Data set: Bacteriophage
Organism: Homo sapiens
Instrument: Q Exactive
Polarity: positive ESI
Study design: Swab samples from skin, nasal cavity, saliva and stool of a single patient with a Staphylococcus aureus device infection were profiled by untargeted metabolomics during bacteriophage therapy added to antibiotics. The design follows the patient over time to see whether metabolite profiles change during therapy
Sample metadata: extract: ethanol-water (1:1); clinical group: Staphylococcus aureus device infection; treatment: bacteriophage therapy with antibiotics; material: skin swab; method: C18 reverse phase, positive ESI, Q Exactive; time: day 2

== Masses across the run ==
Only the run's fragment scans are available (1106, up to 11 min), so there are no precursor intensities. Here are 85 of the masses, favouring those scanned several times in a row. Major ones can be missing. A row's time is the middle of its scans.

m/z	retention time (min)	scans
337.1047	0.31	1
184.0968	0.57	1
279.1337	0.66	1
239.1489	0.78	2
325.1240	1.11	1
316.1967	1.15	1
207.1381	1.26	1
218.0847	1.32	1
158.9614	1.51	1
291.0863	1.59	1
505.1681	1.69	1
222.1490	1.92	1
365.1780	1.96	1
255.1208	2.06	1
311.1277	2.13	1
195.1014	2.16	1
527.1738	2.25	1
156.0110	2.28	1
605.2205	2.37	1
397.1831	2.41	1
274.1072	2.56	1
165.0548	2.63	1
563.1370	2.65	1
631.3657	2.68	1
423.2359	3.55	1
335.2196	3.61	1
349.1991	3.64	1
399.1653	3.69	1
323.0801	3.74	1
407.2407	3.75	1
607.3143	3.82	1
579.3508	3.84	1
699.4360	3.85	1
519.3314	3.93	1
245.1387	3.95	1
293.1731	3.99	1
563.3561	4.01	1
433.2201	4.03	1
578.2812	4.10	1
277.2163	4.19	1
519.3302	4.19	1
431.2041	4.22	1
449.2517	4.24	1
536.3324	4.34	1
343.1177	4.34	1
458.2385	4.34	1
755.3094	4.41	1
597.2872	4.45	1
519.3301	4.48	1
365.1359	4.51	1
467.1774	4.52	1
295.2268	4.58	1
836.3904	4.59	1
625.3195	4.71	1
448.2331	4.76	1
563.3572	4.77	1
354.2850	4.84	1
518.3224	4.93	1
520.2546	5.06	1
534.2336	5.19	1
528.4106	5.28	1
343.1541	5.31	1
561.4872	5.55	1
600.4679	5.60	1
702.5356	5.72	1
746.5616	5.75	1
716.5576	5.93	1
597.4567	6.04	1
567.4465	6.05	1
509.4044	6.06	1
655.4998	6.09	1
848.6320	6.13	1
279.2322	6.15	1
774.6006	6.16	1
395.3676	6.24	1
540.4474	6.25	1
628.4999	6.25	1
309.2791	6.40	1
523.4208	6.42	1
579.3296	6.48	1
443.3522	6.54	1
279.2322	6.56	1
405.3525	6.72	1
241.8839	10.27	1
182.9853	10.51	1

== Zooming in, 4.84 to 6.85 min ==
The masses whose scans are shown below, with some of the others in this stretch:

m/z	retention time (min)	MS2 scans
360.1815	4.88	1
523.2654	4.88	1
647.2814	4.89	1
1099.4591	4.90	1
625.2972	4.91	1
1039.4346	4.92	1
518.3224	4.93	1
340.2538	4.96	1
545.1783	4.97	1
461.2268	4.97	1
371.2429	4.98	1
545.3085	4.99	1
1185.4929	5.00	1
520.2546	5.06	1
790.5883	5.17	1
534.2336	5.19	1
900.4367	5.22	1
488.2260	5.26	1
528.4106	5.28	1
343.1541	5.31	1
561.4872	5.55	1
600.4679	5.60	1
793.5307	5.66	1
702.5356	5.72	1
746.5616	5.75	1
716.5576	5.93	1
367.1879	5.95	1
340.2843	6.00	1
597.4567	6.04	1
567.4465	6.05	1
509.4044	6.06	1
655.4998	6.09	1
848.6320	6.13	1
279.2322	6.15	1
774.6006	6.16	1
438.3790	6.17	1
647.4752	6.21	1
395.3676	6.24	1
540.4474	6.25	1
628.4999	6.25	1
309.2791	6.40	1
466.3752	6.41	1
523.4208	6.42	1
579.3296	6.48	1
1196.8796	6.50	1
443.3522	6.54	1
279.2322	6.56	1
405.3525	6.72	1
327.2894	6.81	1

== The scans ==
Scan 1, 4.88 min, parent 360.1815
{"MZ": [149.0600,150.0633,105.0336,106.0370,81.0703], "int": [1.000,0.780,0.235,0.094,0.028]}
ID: Ion formula probably C20H26NO5+.
Annotated peaks: 149.0600 C9H9O2+; 105.0336 C7H5O+

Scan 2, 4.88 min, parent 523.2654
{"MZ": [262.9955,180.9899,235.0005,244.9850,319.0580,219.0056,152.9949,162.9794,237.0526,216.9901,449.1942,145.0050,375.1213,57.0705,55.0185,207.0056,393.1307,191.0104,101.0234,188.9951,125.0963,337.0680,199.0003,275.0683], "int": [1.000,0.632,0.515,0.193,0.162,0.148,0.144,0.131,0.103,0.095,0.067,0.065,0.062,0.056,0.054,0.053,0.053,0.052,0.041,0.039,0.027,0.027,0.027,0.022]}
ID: Ion formula probably C24H44O10P+.
Annotated peaks: 449.1942 C20H34O9P+ loss of C4H10O; 393.1307 C16H26O9P+; 262.9955 C8H8O8P+; 244.9850 C8H6O7P+; 237.0526 C8H14O6P+; 235.0005 C7H8O7P+; 219.0056 C7H8O6P+; 216.9901 C7H6O6P+; 207.0056 C6H8O6P+; 191.0104 C6H8O5P+; 180.9899 C4H6O6P+; 162.9794 C4H4O5P+; 152.9949 C3H6O5P+; 145.0050 C5H6O3P+; 101.0234 C4H5O3+; 57.0705 C4H9+; 55.0185 C3H3O+
Possible structures for C24H43O10P [M+H]+ (probability): 22% CCCCOC(=O)CC(C(=O)OCCCC)P(=O)(O)C(CC(=O)OCCCC)C(=O)OCCCC (in silico); 78% none of these

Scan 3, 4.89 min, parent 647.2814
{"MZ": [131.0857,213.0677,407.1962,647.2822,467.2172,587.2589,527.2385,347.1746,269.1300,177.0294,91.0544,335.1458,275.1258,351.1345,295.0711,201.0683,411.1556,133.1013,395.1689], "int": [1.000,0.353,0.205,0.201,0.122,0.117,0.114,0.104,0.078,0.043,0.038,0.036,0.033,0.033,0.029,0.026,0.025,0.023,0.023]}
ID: Mass differences fit C6H12O6 to 467.2172. Fragments with one fitting formula: 131.0857 C10H11+. Formula: undetermined. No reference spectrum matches.

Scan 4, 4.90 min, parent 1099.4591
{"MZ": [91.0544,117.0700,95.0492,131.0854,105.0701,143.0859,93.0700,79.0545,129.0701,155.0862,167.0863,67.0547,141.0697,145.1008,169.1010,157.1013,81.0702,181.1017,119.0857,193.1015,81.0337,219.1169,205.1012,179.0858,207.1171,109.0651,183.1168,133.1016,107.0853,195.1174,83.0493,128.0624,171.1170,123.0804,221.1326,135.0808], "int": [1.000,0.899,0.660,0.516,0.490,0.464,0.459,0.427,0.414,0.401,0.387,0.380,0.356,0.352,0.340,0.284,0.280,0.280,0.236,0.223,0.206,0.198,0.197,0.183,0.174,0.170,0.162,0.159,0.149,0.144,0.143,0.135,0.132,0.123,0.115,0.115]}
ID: Fragments with one fitting formula: 171.1170 C13H15+, 169.1010 C13H13+, 157.1013 C12H13+, 155.0862 C12H11+, 145.1008 C11H13+, 143.0859 C11H11+, 141.0697 C11H9+, 135.0808 C9H11O+, 133.1016 C10H13+, 131.0854 C10H11+, 129.0701 C10H9+, 123.0804 C8H11O+, 119.0857 C9H11+, 117.0700 C9H9+, 109.0651 C7H9O+, 107.0853 C8H11+, 105.0701 C8H9+, 95.0492 C6H7O+, 93.0700 C7H9+, 91.0544 C7H7+, 83.0493 C5H7O+, 81.0702 C6H9+, 81.0337 C5H5O+, 79.0545 C6H7+, 67.0547 C5H7+. Often a marker: 91.0544 (benzyl or tropylium); isomers are possible. Formula: undetermined. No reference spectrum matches.

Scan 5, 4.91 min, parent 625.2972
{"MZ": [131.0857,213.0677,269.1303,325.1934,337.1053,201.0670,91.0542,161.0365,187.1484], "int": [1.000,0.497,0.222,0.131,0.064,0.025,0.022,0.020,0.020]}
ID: Fragments with one fitting formula: 131.0857 C10H11+. Formula candidates: C33H46NaO10+ 0.30. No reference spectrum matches.

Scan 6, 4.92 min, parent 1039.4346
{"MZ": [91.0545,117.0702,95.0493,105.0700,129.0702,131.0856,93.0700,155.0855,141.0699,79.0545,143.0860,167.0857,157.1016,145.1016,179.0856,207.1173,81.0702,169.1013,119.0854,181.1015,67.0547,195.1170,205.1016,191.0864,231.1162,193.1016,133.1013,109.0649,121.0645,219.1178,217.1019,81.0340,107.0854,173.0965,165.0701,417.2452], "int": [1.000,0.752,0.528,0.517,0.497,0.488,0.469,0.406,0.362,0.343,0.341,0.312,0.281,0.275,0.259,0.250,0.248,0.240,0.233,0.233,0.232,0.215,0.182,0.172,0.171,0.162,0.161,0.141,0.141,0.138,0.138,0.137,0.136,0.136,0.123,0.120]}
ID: Fragments with one fitting formula: 169.1013 C13H13+, 165.0701 C13H9+, 157.1016 C12H13+, 155.0855 C12H11+, 145.1016 C11H13+, 143.0860 C11H11+, 141.0699 C11H9+, 133.1013 C10H13+, 131.0856 C10H11+, 129.0702 C10H9+, 121.0645 C8H9O+, 119.0854 C9H11+, 117.0702 C9H9+, 109.0649 C7H9O+, 107.0854 C8H11+, 105.0700 C8H9+, 95.0493 C6H7O+, 93.0700 C7H9+, 91.0545 C7H7+, 81.0702 C6H9+, 81.0340 C5H5O+, 79.0545 C6H7+, 67.0547 C5H7+. Often a marker: 91.0545 (benzyl or tropylium); isomers are possible. Formula: undetermined. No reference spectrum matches.

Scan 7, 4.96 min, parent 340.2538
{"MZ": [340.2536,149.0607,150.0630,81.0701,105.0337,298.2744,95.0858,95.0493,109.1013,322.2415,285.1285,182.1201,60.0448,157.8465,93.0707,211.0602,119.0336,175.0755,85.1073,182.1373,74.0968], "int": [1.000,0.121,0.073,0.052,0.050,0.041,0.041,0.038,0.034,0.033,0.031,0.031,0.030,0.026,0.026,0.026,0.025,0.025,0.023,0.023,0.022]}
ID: Fragments with one fitting formula: 109.1013 C8H13+, 95.0858 C7H11+, 95.0493 C6H7O+, 81.0701 C6H9+, 74.0968 C4H12N+, 60.0448 C2H6NO+. Formula: undetermined. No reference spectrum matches.

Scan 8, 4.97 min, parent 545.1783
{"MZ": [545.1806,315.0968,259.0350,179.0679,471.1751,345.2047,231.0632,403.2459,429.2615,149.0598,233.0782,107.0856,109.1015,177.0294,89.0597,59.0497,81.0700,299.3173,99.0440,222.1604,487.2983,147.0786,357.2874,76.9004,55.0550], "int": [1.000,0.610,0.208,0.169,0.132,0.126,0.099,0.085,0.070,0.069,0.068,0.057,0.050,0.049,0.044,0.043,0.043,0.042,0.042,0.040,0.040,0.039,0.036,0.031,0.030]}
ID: Fragments with one fitting formula: 109.1015 C8H13+, 107.0856 C8H11+, 99.0440 C5H7O2+, 89.0597 C4H9O2+, 81.0700 C6H9+. Formula: undetermined. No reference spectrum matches.

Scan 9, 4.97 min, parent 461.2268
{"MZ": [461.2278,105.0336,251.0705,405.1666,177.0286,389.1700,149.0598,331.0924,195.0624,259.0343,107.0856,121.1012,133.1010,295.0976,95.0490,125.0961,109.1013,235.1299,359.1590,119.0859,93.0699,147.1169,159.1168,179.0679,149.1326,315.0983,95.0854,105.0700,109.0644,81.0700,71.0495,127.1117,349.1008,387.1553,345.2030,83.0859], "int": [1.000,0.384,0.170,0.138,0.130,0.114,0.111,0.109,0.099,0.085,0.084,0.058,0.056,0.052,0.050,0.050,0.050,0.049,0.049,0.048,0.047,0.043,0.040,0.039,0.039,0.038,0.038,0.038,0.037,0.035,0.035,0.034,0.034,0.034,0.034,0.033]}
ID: Fragments with one fitting formula: 159.1168 C12H15+, 149.1326 C11H17+, 147.1169 C11H15+, 133.1010 C10H13+, 127.1117 C8H15O+, 125.0961 C8H13O+, 121.1012 C9H13+, 119.0859 C9H11+, 109.1013 C8H13+, 109.0644 C7H9O+, 107.0856 C8H11+, 105.0700 C8H9+, 95.0854 C7H11+, 95.0490 C6H7O+, 93.0699 C7H9+, 83.0859 C6H11+, 81.0700 C6H9+, 71.0495 C4H7O+. Formula: undetermined. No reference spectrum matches.

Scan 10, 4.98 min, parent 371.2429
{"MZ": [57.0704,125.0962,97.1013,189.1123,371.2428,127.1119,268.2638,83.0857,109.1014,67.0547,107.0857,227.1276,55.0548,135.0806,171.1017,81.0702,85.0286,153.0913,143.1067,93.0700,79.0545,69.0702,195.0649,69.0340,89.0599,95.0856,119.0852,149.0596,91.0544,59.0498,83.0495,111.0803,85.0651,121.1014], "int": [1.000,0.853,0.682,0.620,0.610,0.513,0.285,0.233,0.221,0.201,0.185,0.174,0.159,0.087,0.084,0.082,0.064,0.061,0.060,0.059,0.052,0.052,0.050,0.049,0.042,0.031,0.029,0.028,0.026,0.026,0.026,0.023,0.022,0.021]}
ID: Ion formula probably C20H35O6+.
Annotated peaks: 371.2428 C20H35O6+ (precursor); 227.1276 C12H19O4+; 195.0649 C10H11O4+; 189.1123 C9H17O4+; 171.1017 C9H15O3+; 153.0913 C9H13O2+; 143.1067 C8H15O2+; 135.0806 C9H11O+; 127.1119 C8H15O+; 125.0962 C8H13O+; 109.1014 C8H13+; 107.0857 C8H11+; 97.1013 C7H13+; 93.0700 C7H9+; 89.0599 C4H9O2+; 85.0286 C4H5O2+; 83.0857 C6H11+; 81.0702 C6H9+; 79.0545 C6H7+; 69.0702 C5H9+; 69.0340 C4H5O+; 67.0547 C5H7+; 57.0704 C4H9+; 55.0548 C4H7+

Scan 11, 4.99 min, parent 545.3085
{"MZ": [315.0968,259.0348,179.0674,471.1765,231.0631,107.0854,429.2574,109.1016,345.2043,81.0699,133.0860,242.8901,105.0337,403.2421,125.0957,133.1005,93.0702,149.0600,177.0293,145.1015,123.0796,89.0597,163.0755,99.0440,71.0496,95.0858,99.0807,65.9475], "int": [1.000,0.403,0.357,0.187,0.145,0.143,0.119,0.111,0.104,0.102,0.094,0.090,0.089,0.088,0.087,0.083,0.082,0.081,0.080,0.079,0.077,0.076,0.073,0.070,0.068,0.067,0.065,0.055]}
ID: Fragments with one fitting formula: 145.1015 C11H13+, 133.0860 C6H13O3+, 109.1016 C8H13+, 107.0854 C8H11+, 99.0807 C6H11O+, 99.0440 C5H7O2+, 95.0858 C7H11+, 93.0702 C7H9+, 89.0597 C4H9O2+, 81.0699 C6H9+, 71.0496 C4H7O+. Formula: undetermined. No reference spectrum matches.

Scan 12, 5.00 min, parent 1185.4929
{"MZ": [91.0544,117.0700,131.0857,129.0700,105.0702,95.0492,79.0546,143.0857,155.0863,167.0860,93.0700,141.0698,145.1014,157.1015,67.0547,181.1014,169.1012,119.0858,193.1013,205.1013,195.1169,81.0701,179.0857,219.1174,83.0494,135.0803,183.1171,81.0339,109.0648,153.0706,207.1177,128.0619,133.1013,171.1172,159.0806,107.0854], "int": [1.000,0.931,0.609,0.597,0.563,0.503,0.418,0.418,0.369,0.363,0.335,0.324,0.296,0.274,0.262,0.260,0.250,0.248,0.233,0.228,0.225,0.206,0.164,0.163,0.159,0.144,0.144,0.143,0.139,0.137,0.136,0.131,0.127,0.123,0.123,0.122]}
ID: Fragments with one fitting formula: 171.1172 C13H15+, 169.1012 C13H13+, 167.0860 C13H11+, 157.1015 C12H13+, 145.1014 C11H13+, 143.0857 C11H11+, 141.0698 C11H9+, 135.0803 C9H11O+, 133.1013 C10H13+, 131.0857 C10H11+, 129.0700 C10H9+, 119.0858 C9H11+, 117.0700 C9H9+, 109.0648 C7H9O+, 107.0854 C8H11+, 105.0702 C8H9+, 95.0492 C6H7O+, 93.0700 C7H9+, 91.0544 C7H7+, 83.0494 C5H7O+, 81.0701 C6H9+, 81.0339 C5H5O+, 79.0546 C6H7+, 67.0547 C5H7+. Often a marker: 91.0544 (benzyl or tropylium); isomers are possible. Formula: undetermined. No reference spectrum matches.

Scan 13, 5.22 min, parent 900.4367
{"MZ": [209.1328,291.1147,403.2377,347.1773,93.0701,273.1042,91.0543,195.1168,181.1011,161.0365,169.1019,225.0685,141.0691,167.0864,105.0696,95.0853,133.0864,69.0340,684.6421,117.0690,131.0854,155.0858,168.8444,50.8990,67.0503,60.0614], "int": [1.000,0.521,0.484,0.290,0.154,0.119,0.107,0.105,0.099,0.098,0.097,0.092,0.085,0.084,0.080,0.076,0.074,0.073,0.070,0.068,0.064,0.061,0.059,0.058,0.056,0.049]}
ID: Fragments with one fitting formula: 155.0858 C12H11+, 133.0864 C6H13O3+, 131.0854 C10H11+, 105.0696 C8H9+, 95.0853 C7H11+, 93.0701 C7H9+, 91.0543 C7H7+, 69.0340 C4H5O+. Formula: undetermined. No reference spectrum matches.

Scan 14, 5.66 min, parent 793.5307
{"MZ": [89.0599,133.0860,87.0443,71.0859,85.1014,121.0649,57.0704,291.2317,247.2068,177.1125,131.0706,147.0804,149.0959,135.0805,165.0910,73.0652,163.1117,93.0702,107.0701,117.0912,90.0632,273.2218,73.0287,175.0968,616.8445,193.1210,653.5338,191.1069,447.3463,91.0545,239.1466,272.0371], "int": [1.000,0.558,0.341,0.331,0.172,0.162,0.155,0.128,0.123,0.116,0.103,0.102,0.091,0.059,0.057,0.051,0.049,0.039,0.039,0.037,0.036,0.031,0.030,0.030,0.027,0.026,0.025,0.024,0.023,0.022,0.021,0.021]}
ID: [M+H]+ of C41H76O14; a weak lead is CCCCCCCCCc1ccc(OCCOCCOCCOCCOCCOCCOCCOCCOCCOCCOCCOCCOCCO)cc1 or something close to it. Likely class: Phenol ethers.
Annotated peaks: 291.2317 C19H31O2+; 247.2068 C17H27O+; 177.1125 C8H17O4+; 165.0910 C10H13O2+; 163.1117 C11H15O+; 149.0959 C10H13O+; 147.0804 C10H11O+; 135.0805 C9H11O+; 133.0860 C6H13O3+; 131.0706 C6H11O3+; 121.0649 C8H9O+; 89.0599 C4H9O2+; 87.0443 C4H7O2+; 85.1014 C6H13+; 73.0652 C4H9O+; 71.0859 C5H11+; 57.0704 C4H9+
Possible structures for C41H76O14 [M+H]+ (probability): 31% CCCCCCCCCc1ccc(OCCOCCOCCOCCOCCOCCOCCOCCOCCOCCOCCOCCOCCO)cc1; 5% CCC(C)CCC(CC)c1ccc(OCCOCCOCCOCCOCCOCCOCCOCCOCCOCCOCCOCCOCCO)cc1; 3% CCCCCCC(C)(C)c1ccc(OCCOCCOCCOCCOCCOCCOCCOCCOCCOCCOCCOCCOCCO)cc1; 61% none of these

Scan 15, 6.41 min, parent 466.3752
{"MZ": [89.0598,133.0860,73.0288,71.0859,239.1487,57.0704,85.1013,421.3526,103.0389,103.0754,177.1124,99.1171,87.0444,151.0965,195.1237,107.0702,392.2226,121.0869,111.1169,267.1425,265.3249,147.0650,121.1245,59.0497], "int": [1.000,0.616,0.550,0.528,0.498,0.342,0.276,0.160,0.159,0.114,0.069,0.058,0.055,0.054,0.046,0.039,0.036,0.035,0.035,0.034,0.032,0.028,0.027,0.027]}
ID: C24H52NO7+; most likely C24H48O7 as [M+NH4]+. No structure assigned. Likely class: Carboxylic acids and derivatives. This scan alone may not settle the call.
Annotated peaks: 421.3526 C23H49O6+ loss of CH3NO; 239.1487 C10H23O6+; 195.1237 C8H19O5+; 151.0965 C6H15O4+; 103.0754 C5H11O2+; 103.0389 C4H7O3+; 99.1171 C7H15+; 87.0444 C4H7O2+; 85.1013 C6H13+; 73.0288 C3H5O2+; 71.0859 C5H11+; 57.0704 C4H9+
Possible structures for C24H48O7 [M+NH4]+ (probability): 6% CCCCCCCCCCCCCC(=O)OCCOCCOCCOCCOCCO; 5% CCCCCCCCCCCCCOCCOCCOCCOCCOCCOC=O (in silico); 3% CCCCCCCCCCCCOCCOCCOCCOCCOCCOC(C)=O; 86% none of these

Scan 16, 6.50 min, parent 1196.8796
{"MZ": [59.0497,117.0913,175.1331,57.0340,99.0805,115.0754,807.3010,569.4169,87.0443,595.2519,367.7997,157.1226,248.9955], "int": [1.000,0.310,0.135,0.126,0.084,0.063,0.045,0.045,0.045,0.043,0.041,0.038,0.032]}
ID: Tentatively CC(O)COC(C)COC(C)COC(C)COC(C)COC(C)COC(C)COC(C)COC(C)COC(C)COC(C)COC(C)COC(C)COC(C)COC(C)COC(C)COC(C)COC(C)COC(C)COC(C)CO (C60H122O21, [M+NH4]+). Likely class: Organooxygen compounds.
Annotated peaks: 175.1331 C9H19O3+; 117.0913 C6H13O2+; 115.0754 C6H11O2+; 99.0805 C6H11O+; 87.0443 C4H7O2+; 59.0497 C3H7O+; 57.0340 C3H5O+
Possible structures for C60H122O21 [M+NH4]+ (probability): 53% CC(O)COC(C)COC(C)COC(C)COC(C)COC(C)COC(C)COC(C)COC(C)COC(C)COC(C)COC(C)COC(C)COC(C)COC(C)COC(C)COC(C)COC(C)COC(C)COC(C)CO; 47% none of these

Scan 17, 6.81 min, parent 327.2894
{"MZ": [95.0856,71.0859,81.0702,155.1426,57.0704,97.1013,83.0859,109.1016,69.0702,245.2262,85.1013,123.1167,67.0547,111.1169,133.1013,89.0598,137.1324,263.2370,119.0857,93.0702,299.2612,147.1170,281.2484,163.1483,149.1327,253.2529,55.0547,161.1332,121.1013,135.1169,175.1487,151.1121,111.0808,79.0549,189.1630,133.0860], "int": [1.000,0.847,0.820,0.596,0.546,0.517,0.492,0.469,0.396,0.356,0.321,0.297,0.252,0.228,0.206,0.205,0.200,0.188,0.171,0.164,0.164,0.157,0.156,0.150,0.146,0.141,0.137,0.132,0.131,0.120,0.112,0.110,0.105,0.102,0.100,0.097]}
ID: C20H39O3+; most likely C20H38O3 as [M+H]+. No structure assigned.
Annotated peaks: 281.2484 C18H33O2+ loss of C2H6O; 263.2370 C18H31O+; 253.2529 C17H33O+ loss of C3H6O2; 245.2262 C18H29+; 175.1487 C13H19+; 163.1483 C12H19+; 161.1332 C12H17+; 155.1426 C10H19O+; 151.1121 C10H15O+; 149.1327 C11H17+; 147.1170 C11H15+; 137.1324 C10H17+; 135.1169 C10H15+; 133.1013 C10H13+; 123.1167 C9H15+; 121.1013 C9H13+; 119.0857 C9H11+; 111.1169 C8H15+; 111.0808 C7H11O+; 109.1016 C8H13+; 97.1013 C7H13+; 95.0856 C7H11+; 93.0702 C7H9+; 85.1013 C6H13+; 83.0859 C6H11+; 81.0702 C6H9+; 79.0549 C6H7+; 71.0859 C5H11+; 69.0702 C5H9+; 67.0547 C5H7+; 57.0704 C4H9+; 55.0547 C4H7+
Possible structures for C20H38O3 [M+H]+ (probability): 16% ethyl 8-(3-octyloxiran-2-yl)octanoate, CCCCCCCCC1OC1CCCCCCCC(=O)OCC; 84% none of these

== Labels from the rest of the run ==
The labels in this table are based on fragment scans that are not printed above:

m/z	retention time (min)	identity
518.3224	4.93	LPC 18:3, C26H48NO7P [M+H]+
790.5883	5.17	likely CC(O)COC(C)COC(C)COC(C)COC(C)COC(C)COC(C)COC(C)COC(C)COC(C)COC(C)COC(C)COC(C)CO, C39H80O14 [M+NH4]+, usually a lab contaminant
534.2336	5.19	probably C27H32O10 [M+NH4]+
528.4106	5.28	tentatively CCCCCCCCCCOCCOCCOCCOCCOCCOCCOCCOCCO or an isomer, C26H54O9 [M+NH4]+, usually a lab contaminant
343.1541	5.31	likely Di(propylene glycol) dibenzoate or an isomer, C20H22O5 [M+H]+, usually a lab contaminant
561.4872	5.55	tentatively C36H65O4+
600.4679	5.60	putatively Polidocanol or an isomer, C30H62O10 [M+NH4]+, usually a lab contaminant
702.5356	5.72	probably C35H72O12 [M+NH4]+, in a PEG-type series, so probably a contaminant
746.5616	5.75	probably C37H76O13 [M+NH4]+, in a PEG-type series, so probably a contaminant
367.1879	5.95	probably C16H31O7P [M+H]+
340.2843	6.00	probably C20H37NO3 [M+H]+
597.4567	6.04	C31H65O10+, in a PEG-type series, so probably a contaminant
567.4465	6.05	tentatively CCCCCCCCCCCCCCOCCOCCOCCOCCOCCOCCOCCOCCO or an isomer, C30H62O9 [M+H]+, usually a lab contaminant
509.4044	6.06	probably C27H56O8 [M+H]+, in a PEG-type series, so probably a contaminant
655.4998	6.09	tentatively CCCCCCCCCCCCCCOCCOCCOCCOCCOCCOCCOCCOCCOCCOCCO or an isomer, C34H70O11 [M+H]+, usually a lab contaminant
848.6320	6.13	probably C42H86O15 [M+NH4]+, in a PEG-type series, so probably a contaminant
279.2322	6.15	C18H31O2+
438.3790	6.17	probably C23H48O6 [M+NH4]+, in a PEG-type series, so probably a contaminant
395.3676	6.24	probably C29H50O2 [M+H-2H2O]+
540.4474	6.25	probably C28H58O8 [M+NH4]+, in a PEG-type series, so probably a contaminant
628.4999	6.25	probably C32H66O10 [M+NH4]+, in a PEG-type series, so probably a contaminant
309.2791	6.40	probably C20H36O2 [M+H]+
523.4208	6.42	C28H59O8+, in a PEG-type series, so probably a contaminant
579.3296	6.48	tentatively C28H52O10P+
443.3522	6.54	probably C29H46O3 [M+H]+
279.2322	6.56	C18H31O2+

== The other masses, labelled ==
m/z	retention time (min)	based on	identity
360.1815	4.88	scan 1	tentatively C20H26NO5+
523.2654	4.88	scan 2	tentatively C24H44O10P+
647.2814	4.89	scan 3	unlabelled
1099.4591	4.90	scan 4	unlabelled
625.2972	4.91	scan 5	unlabelled
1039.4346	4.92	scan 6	unlabelled
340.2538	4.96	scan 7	unlabelled
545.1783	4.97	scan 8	unlabelled
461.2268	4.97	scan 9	unlabelled
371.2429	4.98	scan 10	tentatively C20H35O6+
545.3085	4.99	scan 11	unlabelled
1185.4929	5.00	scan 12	unlabelled
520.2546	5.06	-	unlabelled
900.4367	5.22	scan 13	unlabelled
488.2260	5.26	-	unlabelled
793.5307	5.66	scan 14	tentatively CCCCCCCCCc1ccc(OCCOCCOCCOCCOCCOCCOCCOCCOCCOCCOCCOCCOCCO)cc1 or an isomer, C41H76O14 [M+H]+, usually a lab contaminant
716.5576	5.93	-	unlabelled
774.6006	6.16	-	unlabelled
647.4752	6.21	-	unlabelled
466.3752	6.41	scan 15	probably C24H48O7 [M+NH4]+
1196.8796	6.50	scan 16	tentatively CC(O)COC(C)COC(C)COC(C)COC(C)COC(C)COC(C)COC(C)COC(C)COC(C)COC(C)COC(C)COC(C)COC(C)COC(C)COC(C)COC(C)COC(C)COC(C)COC(C)CO, C60H122O21 [M+NH4]+, usually a lab contaminant
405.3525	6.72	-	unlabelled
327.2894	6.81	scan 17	probably C20H38O3 [M+H]+